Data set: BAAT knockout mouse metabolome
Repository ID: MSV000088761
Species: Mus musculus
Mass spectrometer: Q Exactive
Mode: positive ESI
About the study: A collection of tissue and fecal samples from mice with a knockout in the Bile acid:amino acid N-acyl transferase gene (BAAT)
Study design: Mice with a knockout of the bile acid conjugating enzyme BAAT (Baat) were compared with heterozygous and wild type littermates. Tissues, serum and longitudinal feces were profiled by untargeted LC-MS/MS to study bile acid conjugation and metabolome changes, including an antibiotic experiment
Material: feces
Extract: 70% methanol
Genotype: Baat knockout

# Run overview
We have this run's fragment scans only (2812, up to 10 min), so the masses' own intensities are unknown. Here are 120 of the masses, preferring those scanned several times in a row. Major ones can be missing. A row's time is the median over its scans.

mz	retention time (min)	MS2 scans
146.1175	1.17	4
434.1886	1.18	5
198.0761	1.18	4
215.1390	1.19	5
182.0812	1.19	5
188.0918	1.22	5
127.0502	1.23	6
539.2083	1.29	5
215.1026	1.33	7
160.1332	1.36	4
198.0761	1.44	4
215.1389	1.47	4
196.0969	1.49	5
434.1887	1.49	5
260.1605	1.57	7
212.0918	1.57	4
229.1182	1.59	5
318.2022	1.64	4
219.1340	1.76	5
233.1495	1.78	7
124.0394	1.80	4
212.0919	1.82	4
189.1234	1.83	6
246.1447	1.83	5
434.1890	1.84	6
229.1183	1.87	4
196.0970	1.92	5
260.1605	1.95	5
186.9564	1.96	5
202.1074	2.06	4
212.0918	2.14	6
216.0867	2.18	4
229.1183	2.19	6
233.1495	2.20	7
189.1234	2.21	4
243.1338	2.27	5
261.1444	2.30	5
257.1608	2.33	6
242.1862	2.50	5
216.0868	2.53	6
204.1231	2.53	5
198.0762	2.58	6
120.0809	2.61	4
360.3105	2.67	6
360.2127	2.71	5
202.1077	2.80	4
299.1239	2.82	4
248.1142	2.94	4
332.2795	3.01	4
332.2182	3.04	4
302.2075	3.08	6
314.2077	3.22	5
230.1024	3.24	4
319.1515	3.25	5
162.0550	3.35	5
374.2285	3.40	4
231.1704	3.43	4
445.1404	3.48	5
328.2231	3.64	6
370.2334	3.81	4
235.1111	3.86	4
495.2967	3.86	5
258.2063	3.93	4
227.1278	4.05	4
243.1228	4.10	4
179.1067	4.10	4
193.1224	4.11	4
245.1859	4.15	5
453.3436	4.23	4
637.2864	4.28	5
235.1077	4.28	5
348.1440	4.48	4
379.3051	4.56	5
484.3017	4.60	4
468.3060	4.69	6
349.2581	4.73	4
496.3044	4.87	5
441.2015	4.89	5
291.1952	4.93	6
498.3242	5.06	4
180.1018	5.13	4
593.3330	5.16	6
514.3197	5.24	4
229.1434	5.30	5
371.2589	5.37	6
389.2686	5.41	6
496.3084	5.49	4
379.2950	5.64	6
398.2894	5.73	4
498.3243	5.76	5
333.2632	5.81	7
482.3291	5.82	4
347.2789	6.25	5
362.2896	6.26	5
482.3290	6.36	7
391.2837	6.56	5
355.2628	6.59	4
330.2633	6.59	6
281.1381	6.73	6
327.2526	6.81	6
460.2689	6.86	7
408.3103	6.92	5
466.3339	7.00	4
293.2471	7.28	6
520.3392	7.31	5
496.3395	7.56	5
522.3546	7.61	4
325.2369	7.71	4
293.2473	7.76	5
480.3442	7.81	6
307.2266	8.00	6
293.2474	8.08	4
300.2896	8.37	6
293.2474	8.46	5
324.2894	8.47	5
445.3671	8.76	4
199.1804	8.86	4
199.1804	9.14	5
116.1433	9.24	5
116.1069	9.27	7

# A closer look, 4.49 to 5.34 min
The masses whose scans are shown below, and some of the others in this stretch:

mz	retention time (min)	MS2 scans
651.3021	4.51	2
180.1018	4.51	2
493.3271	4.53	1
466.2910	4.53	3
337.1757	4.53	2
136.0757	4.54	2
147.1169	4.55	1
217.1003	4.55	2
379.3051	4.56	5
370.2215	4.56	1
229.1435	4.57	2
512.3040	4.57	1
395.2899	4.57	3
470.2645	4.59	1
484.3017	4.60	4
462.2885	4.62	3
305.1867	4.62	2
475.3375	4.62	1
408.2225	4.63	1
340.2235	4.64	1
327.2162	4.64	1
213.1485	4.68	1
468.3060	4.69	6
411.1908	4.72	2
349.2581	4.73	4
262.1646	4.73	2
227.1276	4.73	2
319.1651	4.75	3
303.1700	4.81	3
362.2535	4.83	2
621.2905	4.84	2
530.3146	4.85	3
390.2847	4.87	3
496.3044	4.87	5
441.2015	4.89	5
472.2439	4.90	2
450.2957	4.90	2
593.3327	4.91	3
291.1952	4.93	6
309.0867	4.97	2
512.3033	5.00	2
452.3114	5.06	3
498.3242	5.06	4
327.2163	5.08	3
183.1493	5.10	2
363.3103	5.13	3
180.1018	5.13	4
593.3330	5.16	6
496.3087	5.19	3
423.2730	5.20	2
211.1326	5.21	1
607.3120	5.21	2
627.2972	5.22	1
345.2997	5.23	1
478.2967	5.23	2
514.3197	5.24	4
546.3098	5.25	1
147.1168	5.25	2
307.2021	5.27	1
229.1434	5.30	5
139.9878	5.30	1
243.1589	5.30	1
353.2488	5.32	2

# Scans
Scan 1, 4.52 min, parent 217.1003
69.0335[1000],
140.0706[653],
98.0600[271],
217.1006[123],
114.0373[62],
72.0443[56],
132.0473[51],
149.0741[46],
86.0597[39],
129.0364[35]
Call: Ion C9H17N2O2S+, likely [M+H]+ of C9H16N2O2S; structure open. Confidence 0.84. Class: Carboxylic acids and derivatives.
Fragment ions:
- 69.0335 C4H5O+
- 72.0443 C3H6NO+
- 98.0600 C5H8NO+
- 114.0373 C5H8NS+
- 132.0473 C5H10NOS+
- 140.0706 C7H10NO2+
- 149.0741 C5H13N2OS+
- 217.1006 C9H17N2O2S+ (precursor)

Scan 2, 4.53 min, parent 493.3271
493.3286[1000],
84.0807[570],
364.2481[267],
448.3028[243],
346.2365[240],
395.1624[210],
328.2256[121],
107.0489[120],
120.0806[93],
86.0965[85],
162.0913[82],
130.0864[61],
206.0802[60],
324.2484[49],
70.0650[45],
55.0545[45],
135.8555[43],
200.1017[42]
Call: Ion formula probably C27H45N2O6+. Confidence 0.51.
Fragment ions:
- 55.0545 C4H7+
- 70.0650 C4H8N+
- 84.0807 C5H10N+
- 86.0965 C5H12N+
- 107.0489 C7H7O+
- 120.0806 C8H10N+
- 130.0864 C6H12NO2+
- 162.0913 C10H12NO+
- 206.0802 C11H12NO3+
- 346.2365 C21H32NO3+
- 364.2481 C21H34NO4+
- 493.3286 C27H45N2O6+ (precursor)

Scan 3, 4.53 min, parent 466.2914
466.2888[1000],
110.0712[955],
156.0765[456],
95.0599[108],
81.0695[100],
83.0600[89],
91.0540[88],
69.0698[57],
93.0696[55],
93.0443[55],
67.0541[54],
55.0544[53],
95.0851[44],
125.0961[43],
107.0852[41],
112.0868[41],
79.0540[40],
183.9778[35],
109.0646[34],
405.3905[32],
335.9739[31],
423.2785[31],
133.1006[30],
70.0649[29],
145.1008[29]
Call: Ion formula probably C24H40N3O6+. Confidence 0.64. Class: Carboxylic acids and derivatives.
Fragment ions:
- 55.0544 C4H7+
- 67.0541 C5H7+
- 69.0698 C5H9+
- 79.0540 C6H7+
- 81.0695 C6H9+
- 83.0600 C4H7N2+
- 91.0540 C7H7+
- 93.0443 C5H5N2+
- 93.0696 C7H9+
- 95.0599 C5H7N2+
- 95.0851 C7H11+
- 107.0852 C8H11+
- 110.0712 C5H8N3+
- 112.0868 C5H10N3+
- 125.0961 C8H13O+
- 156.0765 C6H10N3O2+
- 466.2888 C24H40N3O6+ (precursor)

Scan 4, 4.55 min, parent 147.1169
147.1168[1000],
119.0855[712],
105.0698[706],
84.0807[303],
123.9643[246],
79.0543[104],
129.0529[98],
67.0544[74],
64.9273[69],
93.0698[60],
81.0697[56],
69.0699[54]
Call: Neutral losses: C2H4 to 119.0855, C3H6 to 105.0698, C5H8 to 79.0543. Fragments with one fitting formula: 119.0855 C9H11+, 105.0698 C8H9+, 93.0698 C7H9+, 81.0697 C6H9+, 79.0543 C6H7+, 69.0699 C5H9+, 67.0544 C5H7+. No formula scored well. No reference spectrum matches.

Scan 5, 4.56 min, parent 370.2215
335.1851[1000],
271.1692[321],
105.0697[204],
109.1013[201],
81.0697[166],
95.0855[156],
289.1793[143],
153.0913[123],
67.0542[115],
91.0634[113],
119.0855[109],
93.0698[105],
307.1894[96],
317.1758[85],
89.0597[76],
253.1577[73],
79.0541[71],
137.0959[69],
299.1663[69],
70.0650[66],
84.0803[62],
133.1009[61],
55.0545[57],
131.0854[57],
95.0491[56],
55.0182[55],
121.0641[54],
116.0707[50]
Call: Ion C19H32NO6+, likely [M+NH4]+ of C19H28O6; structure open. Confidence 0.71.
Fragment ions:
- 55.0182 C3H3O+
- 55.0545 C4H7+
- 67.0542 C5H7+
- 79.0541 C6H7+
- 81.0697 C6H9+
- 89.0597 C4H9O2+
- 93.0698 C7H9+
- 95.0491 C6H7O+
- 95.0855 C7H11+
- 105.0697 C8H9+
- 109.1013 C8H13+
- 119.0855 C9H11+
- 121.0641 C8H9O+
- 131.0854 C10H11+
- 133.1009 C10H13+
- 137.0959 C9H13O+
- 153.0913 C9H13O2+
- 253.1577 C18H21O+
- 271.1692 C18H23O2+
- 289.1793 C18H25O3+
- 307.1894 C18H27O4+
- 335.1851 C19H27O5+

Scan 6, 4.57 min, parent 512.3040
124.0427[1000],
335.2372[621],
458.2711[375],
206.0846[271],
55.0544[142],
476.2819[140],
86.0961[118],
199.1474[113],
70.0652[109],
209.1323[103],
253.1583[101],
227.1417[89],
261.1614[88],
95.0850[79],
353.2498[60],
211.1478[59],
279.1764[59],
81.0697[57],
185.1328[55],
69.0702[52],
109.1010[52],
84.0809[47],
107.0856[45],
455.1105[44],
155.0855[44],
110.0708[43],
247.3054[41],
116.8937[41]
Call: Ion formula probably C27H46NO6S+. Confidence 0.71. Class: Steroids and steroid derivatives.
Candidates for C27H45NO6S [M+H]+, with the chance of each:
- CC(CCC(=O)NCCS(C)(=O)=O)C1CCC2C3C(=O)CC4CC(O)CCC4(C)C3CC(O)C12C (in silico), p=21%
- something else, p=79%
Fragment ions:
- 55.0544 C4H7+
- 69.0702 C5H9+
- 70.0652 C4H8N+
- 81.0697 C6H9+
- 84.0809 C5H10N+
- 86.0961 C5H12N+
- 95.0850 C7H11+
- 107.0856 C8H11+
- 109.1010 C8H13+
- 124.0427 C3H10NO2S+
- 155.0855 C12H11+
- 185.1328 C14H17+
- 199.1474 C15H19+
- 206.0846 C8H16NO3S+
- 209.1323 C16H17+
- 211.1478 C16H19+
- 253.1583 C18H21O+
- 335.2372 C24H31O+
- 353.2498 C21H37O2S+
- 458.2711 C27H40NO3S+
- 476.2819 C27H42NO4S+

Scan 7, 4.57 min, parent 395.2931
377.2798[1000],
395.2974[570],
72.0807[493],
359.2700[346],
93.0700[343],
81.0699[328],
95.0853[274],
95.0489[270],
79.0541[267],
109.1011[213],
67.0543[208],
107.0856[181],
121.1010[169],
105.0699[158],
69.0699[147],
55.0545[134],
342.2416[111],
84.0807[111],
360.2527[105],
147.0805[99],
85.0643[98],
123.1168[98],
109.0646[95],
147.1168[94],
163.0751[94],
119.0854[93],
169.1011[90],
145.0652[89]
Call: Fragments with one fitting formula: 169.1011 C13H13+, 147.1168 C11H15+, 123.1168 C9H15+, 119.0854 C9H11+, 109.1011 C8H13+, 109.0646 C7H9O+, 107.0856 C8H11+, 105.0699 C8H9+, 95.0853 C7H11+, 95.0489 C6H7O+, 93.0700 C7H9+, 85.0643 C5H9O+, 84.0807 C5H10N+, 81.0699 C6H9+, 79.0541 C6H7+, 72.0807 C4H10N+, 69.0699 C5H9+, 67.0543 C5H7+, 55.0545 C4H7+. No formula scored well. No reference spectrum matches.

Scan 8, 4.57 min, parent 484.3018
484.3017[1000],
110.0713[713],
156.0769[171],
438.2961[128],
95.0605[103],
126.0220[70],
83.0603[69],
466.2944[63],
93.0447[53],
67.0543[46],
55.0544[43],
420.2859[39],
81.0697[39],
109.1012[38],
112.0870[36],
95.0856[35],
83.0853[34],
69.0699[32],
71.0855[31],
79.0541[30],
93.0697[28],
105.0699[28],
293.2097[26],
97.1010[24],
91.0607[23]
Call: Ion C24H42N3O7+, likely [M+H]+ of C24H41N3O7; structure open. Confidence 0.75. Class: Carboxylic acids and derivatives. This scan alone may not settle the call.
Fragment ions:
- 55.0544 C4H7+
- 67.0543 C5H7+
- 69.0699 C5H9+
- 71.0855 C5H11+
- 79.0541 C6H7+
- 81.0697 C6H9+
- 83.0603 C4H7N2+
- 83.0853 C6H11+
- 93.0447 C5H5N2+
- 95.0605 C5H7N2+
- 95.0856 C7H11+
- 109.1012 C8H13+
- 110.0713 C5H8N3+
- 112.0870 C5H10N3+
- 156.0769 C6H10N3O2+
- 420.2859 C23H38N3O4+
- 438.2961 C23H40N3O5+
- 484.3017 C24H42N3O7+ (precursor)

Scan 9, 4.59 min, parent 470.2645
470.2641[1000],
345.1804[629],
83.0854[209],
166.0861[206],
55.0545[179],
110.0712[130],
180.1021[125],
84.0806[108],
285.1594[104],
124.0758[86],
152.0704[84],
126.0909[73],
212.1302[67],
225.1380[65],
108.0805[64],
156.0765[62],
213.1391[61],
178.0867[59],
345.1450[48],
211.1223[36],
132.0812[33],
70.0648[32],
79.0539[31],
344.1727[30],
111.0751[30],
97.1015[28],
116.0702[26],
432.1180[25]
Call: Candidate ion formulas, none certain: C26H36N3O5+ 0.52. The first would be C26H35N3O5 as [M+H]+. If C26H36N3O5+: fragment formulas: 345.1804 C19H25N2O4+, 345.1450 C18H21N2O5+, 285.1594 C17H21N2O2+, 225.1380 C15H17N2+, 213.1391 C14H17N2+, 211.1223 C14H15N2+, 180.1021 C10H14NO2+, 178.0867 C10H12NO2+, 166.0861 C9H12NO2+, 156.0765 C6H10N3O2+, 152.0704 C8H10NO2+, 132.0812 C9H10N+, 126.0909 C7H12NO+, 124.0758 C7H10NO+, 116.0702 C5H10NO2+, 110.0712 C5H8N3+, 108.0805 C7H10N+, 97.1015 C7H13+, 84.0806 C5H10N+, 83.0854 C6H11+, 79.0539 C6H7+, 70.0648 C4H8N+, 55.0545 C4H7+. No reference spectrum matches.

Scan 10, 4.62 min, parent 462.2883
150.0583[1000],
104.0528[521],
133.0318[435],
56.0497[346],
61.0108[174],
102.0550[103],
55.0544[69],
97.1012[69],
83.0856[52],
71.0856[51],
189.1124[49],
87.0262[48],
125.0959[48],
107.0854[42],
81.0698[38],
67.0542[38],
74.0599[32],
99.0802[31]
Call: Ion formula probably C23H44NO6S+. Confidence 0.72.
Fragment ions:
- 55.0544 C4H7+
- 56.0497 C3H6N+
- 61.0108 C2H5S+
- 71.0856 C5H11+
- 83.0856 C6H11+
- 87.0262 C4H7S+
- 97.1012 C7H13+
- 102.0550 C4H8NO2+
- 104.0528 C4H10NS+
- 107.0854 C8H11+
- 125.0959 C8H13O+
- 133.0318 C5H9O2S+
- 150.0583 C5H12NO2S+
- 189.1124 C9H17O4+

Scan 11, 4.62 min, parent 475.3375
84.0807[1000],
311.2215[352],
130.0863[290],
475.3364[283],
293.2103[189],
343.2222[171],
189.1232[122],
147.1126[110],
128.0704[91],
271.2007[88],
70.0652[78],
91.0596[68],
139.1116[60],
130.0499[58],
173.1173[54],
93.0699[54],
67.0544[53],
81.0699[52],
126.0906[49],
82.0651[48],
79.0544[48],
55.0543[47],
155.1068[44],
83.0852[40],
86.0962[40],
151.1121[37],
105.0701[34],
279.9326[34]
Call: Ion formula probably C24H47N2O7+. Confidence 0.69.
Fragment ions:
- 55.0543 C4H7+
- 67.0544 C5H7+
- 70.0652 C4H8N+
- 79.0544 C6H7+
- 81.0699 C6H9+
- 82.0651 C5H8N+
- 83.0852 C6H11+
- 84.0807 C5H10N+
- 93.0699 C7H9+
- 126.0906 C7H12NO+
- 128.0704 C6H10NO2+
- 130.0499 C5H8NO3+
- 130.0863 C6H12NO2+
- 139.1116 C9H15O+
- 147.1126 C6H15N2O2+
- 155.1068 C9H15O2+
- 173.1173 C9H17O3+
- 189.1232 C8H17N2O3+
- 271.2007 C14H27N2O3+
- 311.2215 C18H31O4+
- 343.2222 C17H31N2O5+
- 475.3364 C24H47N2O7+ (precursor)

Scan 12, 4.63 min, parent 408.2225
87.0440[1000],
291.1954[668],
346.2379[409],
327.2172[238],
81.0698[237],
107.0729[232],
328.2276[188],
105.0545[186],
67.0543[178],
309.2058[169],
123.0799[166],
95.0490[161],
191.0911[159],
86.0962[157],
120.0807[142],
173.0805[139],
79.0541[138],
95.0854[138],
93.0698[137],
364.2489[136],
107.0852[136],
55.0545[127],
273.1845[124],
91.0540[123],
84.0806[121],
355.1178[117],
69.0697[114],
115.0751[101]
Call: Fragments with one fitting formula: 120.0807 C8H10N+, 115.0751 C6H11O2+, 107.0852 C8H11+, 105.0545 C4H9O3+, 95.0854 C7H11+, 95.0490 C6H7O+, 93.0698 C7H9+, 91.0540 C7H7+, 87.0440 C4H7O2+, 86.0962 C5H12N+, 84.0806 C5H10N+, 81.0698 C6H9+, 79.0541 C6H7+, 69.0697 C5H9+, 67.0543 C5H7+, 55.0545 C4H7+. No formula scored well. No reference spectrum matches.

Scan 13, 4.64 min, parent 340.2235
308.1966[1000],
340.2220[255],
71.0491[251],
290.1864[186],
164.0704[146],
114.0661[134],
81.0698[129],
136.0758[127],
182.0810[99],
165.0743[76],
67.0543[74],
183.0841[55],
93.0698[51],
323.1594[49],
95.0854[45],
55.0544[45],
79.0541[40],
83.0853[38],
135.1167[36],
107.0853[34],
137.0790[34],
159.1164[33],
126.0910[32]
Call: Neutral losses: CH4O to 308.1966. Fragments with one fitting formula: 136.0758 C8H10NO+, 114.0661 C4H8N3O+, 93.0698 C7H9+, 81.0698 C6H9+, 71.0491 C4H7O+, 67.0543 C5H7+. Candidate ion formulas, none certain: C17H30N3O4+ 0.13. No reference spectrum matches.

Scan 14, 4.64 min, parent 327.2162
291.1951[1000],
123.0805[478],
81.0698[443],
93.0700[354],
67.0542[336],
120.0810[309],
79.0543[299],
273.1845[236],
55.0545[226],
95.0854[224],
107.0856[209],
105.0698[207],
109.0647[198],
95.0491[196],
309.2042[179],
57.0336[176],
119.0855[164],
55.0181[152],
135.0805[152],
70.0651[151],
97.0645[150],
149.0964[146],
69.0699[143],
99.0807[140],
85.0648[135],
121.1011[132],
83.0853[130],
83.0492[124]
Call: Neutral losses: 2 H2O to 291.1951, 3 H2O to 273.1845. Fragments with one fitting formula: 149.0964 C10H13O+, 135.0805 C9H11O+, 123.0805 C8H11O+, 120.0810 C8H10N+, 119.0855 C9H11+, 109.0647 C7H9O+, 107.0856 C8H11+, 105.0698 C8H9+, 99.0807 C6H11O+, 97.0645 C6H9O+, 95.0854 C7H11+, 95.0491 C6H7O+, 93.0700 C7H9+, 85.0648 C5H9O+, 83.0853 C6H11+, 83.0492 C5H7O+, 81.0698 C6H9+, 79.0543 C6H7+, 70.0651 C4H8N+, 69.0699 C5H9+, 67.0542 C5H7+, 57.0336 C3H5O+, 55.0545 C4H7+, 55.0181 C3H3O+. No formula scored well. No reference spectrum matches.

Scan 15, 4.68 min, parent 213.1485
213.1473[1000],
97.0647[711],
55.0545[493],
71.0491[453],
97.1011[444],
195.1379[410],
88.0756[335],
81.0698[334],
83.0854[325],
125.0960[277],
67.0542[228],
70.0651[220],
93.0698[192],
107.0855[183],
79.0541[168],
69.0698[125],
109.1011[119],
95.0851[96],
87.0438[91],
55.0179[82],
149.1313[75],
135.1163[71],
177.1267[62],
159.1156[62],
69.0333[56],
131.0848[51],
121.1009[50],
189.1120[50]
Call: Neutral losses: H2O to 195.1379. Fragments with one fitting formula: 135.1163 C10H15+, 125.0960 C8H13O+, 109.1011 C8H13+, 107.0855 C8H11+, 97.1011 C7H13+, 97.0647 C6H9O+, 95.0851 C7H11+, 93.0698 C7H9+, 87.0438 C4H7O2+, 83.0854 C6H11+, 81.0698 C6H9+, 79.0541 C6H7+, 71.0491 C4H7O+, 69.0698 C5H9+, 69.0333 C4H5O+, 67.0542 C5H7+, 55.0545 C4H7+, 55.0179 C3H3O+. No formula scored well. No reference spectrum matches.

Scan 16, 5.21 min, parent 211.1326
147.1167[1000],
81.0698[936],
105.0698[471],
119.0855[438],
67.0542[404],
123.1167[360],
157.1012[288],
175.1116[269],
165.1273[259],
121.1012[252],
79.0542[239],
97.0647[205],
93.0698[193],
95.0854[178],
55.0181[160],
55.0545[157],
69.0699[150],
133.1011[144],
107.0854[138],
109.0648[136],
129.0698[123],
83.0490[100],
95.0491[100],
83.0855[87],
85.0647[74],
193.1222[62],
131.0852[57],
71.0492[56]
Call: Tentatively the lipid FA 12:2;O2 (C12H20O4, [M+H-H2O]+). Confidence 0.50.
Fragment ions:
- 55.0181 C3H3O+
- 55.0545 C4H7+
- 67.0542 C5H7+
- 69.0699 C5H9+
- 71.0492 C4H7O+
- 79.0542 C6H7+
- 81.0698 C6H9+
- 83.0490 C5H7O+
- 83.0855 C6H11+
- 85.0647 C5H9O+
- 93.0698 C7H9+
- 95.0491 C6H7O+
- 95.0854 C7H11+
- 97.0647 C6H9O+
- 105.0698 C8H9+
- 107.0854 C8H11+
- 109.0648 C7H9O+
- 119.0855 C9H11+
- 123.1167 C9H15+
- 129.0698 C10H9+
- 131.0852 C10H11+
- 133.1011 C10H13+
- 147.1167 C11H15+
- 157.1012 C12H13+
- 165.1273 C11H17O+
- 175.1116 C12H15O+
- 193.1222 C12H17O2+

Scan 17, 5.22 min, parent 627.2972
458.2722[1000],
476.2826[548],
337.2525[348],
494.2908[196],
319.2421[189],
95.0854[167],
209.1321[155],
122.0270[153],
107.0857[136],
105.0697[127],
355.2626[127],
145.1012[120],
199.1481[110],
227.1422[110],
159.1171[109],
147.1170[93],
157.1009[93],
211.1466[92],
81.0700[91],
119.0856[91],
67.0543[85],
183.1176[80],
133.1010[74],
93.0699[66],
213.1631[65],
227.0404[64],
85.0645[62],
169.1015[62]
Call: Fragments with one fitting formula: 169.1015 C13H13+, 159.1171 C12H15+, 157.1009 C12H13+, 147.1170 C11H15+, 145.1012 C11H13+, 133.1010 C10H13+, 119.0856 C9H11+, 107.0857 C8H11+, 105.0697 C8H9+, 95.0854 C7H11+, 93.0699 C7H9+, 85.0645 C5H9O+, 81.0700 C6H9+, 67.0543 C5H7+. No formula scored well. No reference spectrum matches.

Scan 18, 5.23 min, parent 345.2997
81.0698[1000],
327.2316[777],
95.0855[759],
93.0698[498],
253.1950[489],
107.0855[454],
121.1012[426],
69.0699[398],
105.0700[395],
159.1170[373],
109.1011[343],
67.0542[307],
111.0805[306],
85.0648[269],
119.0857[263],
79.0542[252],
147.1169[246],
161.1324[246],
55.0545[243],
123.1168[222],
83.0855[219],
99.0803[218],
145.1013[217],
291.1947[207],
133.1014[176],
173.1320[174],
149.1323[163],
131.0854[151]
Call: Ion formula probably C20H41O4+. This scan alone may not settle the call. Confidence 0.90.
Fragment ions:
- 55.0545 C4H7+
- 67.0542 C5H7+
- 69.0699 C5H9+
- 79.0542 C6H7+
- 81.0698 C6H9+
- 83.0855 C6H11+
- 85.0648 C5H9O+
- 93.0698 C7H9+
- 95.0855 C7H11+
- 99.0803 C6H11O+
- 105.0700 C8H9+
- 107.0855 C8H11+
- 109.1011 C8H13+
- 111.0805 C7H11O+
- 119.0857 C9H11+
- 123.1168 C9H15+
- 131.0854 C10H11+
- 133.1014 C10H13+
- 145.1013 C11H13+
- 147.1169 C11H15+
- 149.1323 C11H17+
- 159.1170 C12H15+
- 161.1324 C12H17+
- 173.1320 C13H17+

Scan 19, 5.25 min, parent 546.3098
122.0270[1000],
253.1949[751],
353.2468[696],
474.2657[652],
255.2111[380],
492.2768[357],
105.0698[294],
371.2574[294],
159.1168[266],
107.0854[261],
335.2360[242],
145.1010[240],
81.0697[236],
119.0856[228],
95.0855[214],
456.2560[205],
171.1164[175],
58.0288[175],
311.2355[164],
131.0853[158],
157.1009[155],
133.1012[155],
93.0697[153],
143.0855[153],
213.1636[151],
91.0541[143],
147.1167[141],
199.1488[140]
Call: Ion formula probably C27H48NO8S+. This ion alone may not settle the call. Confidence 0.87.
Fragment ions:
- 58.0288 C2H4NO+
- 81.0697 C6H9+
- 91.0541 C7H7+
- 93.0697 C7H9+
- 95.0855 C7H11+
- 105.0698 C8H9+
- 107.0854 C8H11+
- 119.0856 C9H11+
- 122.0270 C3H8NO2S+
- 131.0853 C10H11+
- 133.1012 C10H13+
- 143.0855 C11H11+
- 145.1010 C11H13+
- 147.1167 C11H15+
- 157.1009 C12H13+
- 159.1168 C12H15+
- 171.1164 C13H15+
- 199.1488 C15H19+
- 213.1636 C16H21+
- 253.1949 C19H25+
- 255.2111 C19H27+
- 335.2360 C24H31O+
- 353.2468 C24H33O2+
- 371.2574 C24H35O3+
- 456.2560 C27H38NO3S+
- 474.2657 C27H40NO4S+
- 492.2768 C27H42NO5S+

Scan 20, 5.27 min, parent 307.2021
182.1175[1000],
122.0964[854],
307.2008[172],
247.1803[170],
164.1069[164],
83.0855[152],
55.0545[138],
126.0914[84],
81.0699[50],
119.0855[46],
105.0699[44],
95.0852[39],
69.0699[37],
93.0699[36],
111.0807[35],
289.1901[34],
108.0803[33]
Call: Ion formula probably C17H27N2O3+. Confidence 0.51.
Fragment ions:
- 55.0545 C4H7+
- 81.0699 C6H9+
- 83.0855 C6H11+
- 105.0699 C8H9+
- 119.0855 C9H11+
- 122.0964 C8H12N+
- 126.0914 C7H12NO+
- 164.1069 C10H14NO+
- 182.1175 C10H16NO2+
- 247.1803 C15H23N2O+
- 307.2008 C17H27N2O3+ (precursor)

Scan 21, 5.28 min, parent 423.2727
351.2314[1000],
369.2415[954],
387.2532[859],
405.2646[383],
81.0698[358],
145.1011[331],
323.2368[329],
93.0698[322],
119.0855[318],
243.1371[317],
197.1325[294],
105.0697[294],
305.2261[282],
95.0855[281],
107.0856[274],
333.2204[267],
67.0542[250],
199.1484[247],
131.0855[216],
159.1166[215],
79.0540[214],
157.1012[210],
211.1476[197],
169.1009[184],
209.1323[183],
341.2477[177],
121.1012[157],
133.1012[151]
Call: Ion C24H39O6+, likely [M+H]+ of C24H38O6; structure open. Confidence 0.86. Class: Steroids and steroid derivatives.
Candidates for C24H38O6 [M+H]+, with the chance of each:
- CC(CCC(=O)O)C1CCC2C3C(O)CC4CC(O)CCC4(C)C3C(=O)C(O)C12C, p=16%
- CC(CCC(=O)O)C1CCC2C3C(=O)C(O)C4CC(O)CCC4(C)C3CC(O)C12C, p=13%
- something else, p=71%
Fragment ions:
- 67.0542 C5H7+
- 79.0540 C6H7+
- 81.0698 C6H9+
- 93.0698 C7H9+
- 95.0855 C7H11+
- 105.0697 C8H9+
- 107.0856 C8H11+
- 119.0855 C9H11+
- 131.0855 C10H11+
- 133.1012 C10H13+
- 145.1011 C11H13+
- 157.1012 C12H13+
- 159.1166 C12H15+
- 169.1009 C13H13+
- 197.1325 C15H17+
- 199.1484 C15H19+
- 209.1323 C16H17+
- 211.1476 C16H19+
- 305.2261 C23H29+
- 323.2368 C23H31O+
- 333.2204 C24H29O+
- 341.2477 C23H33O2+
- 351.2314 C24H31O2+
- 369.2415 C24H33O3+
- 387.2532 C24H35O4+
- 405.2646 C24H37O5+

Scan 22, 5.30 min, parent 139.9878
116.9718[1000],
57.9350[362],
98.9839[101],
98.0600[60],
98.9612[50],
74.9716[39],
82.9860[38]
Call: Reads as inorganic or metal-containing ion. Confidence 0.80.

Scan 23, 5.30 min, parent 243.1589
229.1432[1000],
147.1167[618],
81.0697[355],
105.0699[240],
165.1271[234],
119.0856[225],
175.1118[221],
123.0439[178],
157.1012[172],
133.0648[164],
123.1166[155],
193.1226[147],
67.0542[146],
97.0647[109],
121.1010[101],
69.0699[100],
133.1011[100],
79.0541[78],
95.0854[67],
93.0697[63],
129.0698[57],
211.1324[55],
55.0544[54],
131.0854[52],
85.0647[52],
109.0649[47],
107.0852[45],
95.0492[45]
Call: Tentatively the lipid FA 12:2;O2 methyl ester (C13H22O4, [M+H]+). Confidence 0.53.
Fragment ions:
- 55.0544 C4H7+
- 67.0542 C5H7+
- 69.0699 C5H9+
- 79.0541 C6H7+
- 81.0697 C6H9+
- 85.0647 C5H9O+
- 93.0697 C7H9+
- 95.0492 C6H7O+
- 95.0854 C7H11+
- 97.0647 C6H9O+
- 105.0699 C8H9+
- 107.0852 C8H11+
- 109.0649 C7H9O+
- 119.0856 C9H11+
- 123.0439 C7H7O2+
- 123.1166 C9H15+
- 129.0698 C10H9+
- 131.0854 C10H11+
- 133.0648 C9H9O+
- 133.1011 C10H13+
- 147.1167 C11H15+
- 157.1012 C12H13+
- 165.1271 C11H17O+
- 175.1118 C12H15O+
- 193.1226 C12H17O2+
- 211.1324 C12H19O3+
- 229.1432 C12H21O4+

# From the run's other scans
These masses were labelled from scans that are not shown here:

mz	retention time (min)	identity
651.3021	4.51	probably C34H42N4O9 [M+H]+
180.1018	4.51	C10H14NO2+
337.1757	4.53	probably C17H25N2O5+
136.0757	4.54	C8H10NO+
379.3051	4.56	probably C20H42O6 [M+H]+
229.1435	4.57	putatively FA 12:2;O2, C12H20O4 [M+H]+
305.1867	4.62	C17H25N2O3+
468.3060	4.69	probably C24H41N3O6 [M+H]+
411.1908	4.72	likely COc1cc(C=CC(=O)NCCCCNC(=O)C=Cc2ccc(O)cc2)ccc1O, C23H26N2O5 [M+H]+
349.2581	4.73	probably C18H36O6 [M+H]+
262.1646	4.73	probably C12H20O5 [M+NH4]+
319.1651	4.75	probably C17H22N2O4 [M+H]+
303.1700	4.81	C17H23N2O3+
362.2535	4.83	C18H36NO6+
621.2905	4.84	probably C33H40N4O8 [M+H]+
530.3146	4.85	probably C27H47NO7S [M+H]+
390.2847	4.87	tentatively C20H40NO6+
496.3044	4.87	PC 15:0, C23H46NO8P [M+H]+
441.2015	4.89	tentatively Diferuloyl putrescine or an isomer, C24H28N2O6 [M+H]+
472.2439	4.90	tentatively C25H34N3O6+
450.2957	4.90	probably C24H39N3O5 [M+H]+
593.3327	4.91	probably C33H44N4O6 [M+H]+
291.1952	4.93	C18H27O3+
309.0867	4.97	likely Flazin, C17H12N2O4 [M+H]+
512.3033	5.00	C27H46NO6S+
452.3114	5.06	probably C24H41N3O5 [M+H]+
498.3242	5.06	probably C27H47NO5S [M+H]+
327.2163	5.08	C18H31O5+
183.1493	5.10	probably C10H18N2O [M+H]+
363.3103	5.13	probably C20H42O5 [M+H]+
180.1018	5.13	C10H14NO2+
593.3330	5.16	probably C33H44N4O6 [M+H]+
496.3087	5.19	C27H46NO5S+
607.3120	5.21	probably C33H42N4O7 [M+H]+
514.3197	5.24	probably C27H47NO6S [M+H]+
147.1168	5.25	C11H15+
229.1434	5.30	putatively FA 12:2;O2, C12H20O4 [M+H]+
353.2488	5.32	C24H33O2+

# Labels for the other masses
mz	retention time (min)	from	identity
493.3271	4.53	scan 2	tentatively C27H45N2O6+
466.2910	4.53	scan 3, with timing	probably [M+H-H2O]+ of the molecule that gives 484.3017 (C24H41N3O7)
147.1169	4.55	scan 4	unlabelled
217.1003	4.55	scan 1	probably C9H16N2O2S [M+H]+
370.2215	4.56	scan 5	probably C19H28O6 [M+NH4]+
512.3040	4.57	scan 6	tentatively C27H46NO6S+
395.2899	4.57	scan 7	unlabelled
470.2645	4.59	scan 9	unlabelled
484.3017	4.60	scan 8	probably C24H41N3O7 [M+H]+
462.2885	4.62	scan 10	tentatively C23H44NO6S+
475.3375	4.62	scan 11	tentatively C24H47N2O7+
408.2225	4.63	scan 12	unlabelled
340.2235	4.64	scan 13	unlabelled
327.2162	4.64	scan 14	unlabelled
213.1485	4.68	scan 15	unlabelled
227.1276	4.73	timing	probably [M+H-H2O]+ of the molecule that gives 262.1646 (C12H20O5)
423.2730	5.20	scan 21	probably C24H38O6 [M+H]+
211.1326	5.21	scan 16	tentatively FA 12:2;O2, C12H20O4 [M+H-H2O]+
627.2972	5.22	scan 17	unlabelled
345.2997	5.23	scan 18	tentatively C20H41O4+
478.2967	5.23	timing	probably [M+H-2H2O]+ of the molecule that gives 514.3197 (C27H47NO6S)
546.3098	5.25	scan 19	tentatively C27H48NO8S+
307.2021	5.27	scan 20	tentatively C17H27N2O3+
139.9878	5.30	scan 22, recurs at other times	probably an inorganic or metal-containing ion (perhaps background, or a peak's tail)
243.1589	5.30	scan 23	tentatively FA 12:2;O2 methyl ester, C13H22O4 [M+H]+

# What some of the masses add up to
- At 4.60 min, 2 masses probably come from one molecule, C24H41N3O7: 484.3017 [M+H]+ and 466.2910 [M+H-H2O]+.
- At 4.73 min, 2 masses probably come from one molecule, C12H20O5: 262.1646 [M+NH4]+ and 227.1276 [M+H-H2O]+.
- At 5.24 min, 2 masses probably come from one molecule, C27H47NO6S: 514.3197 [M+H]+ and 478.2967 [M+H-2H2O]+.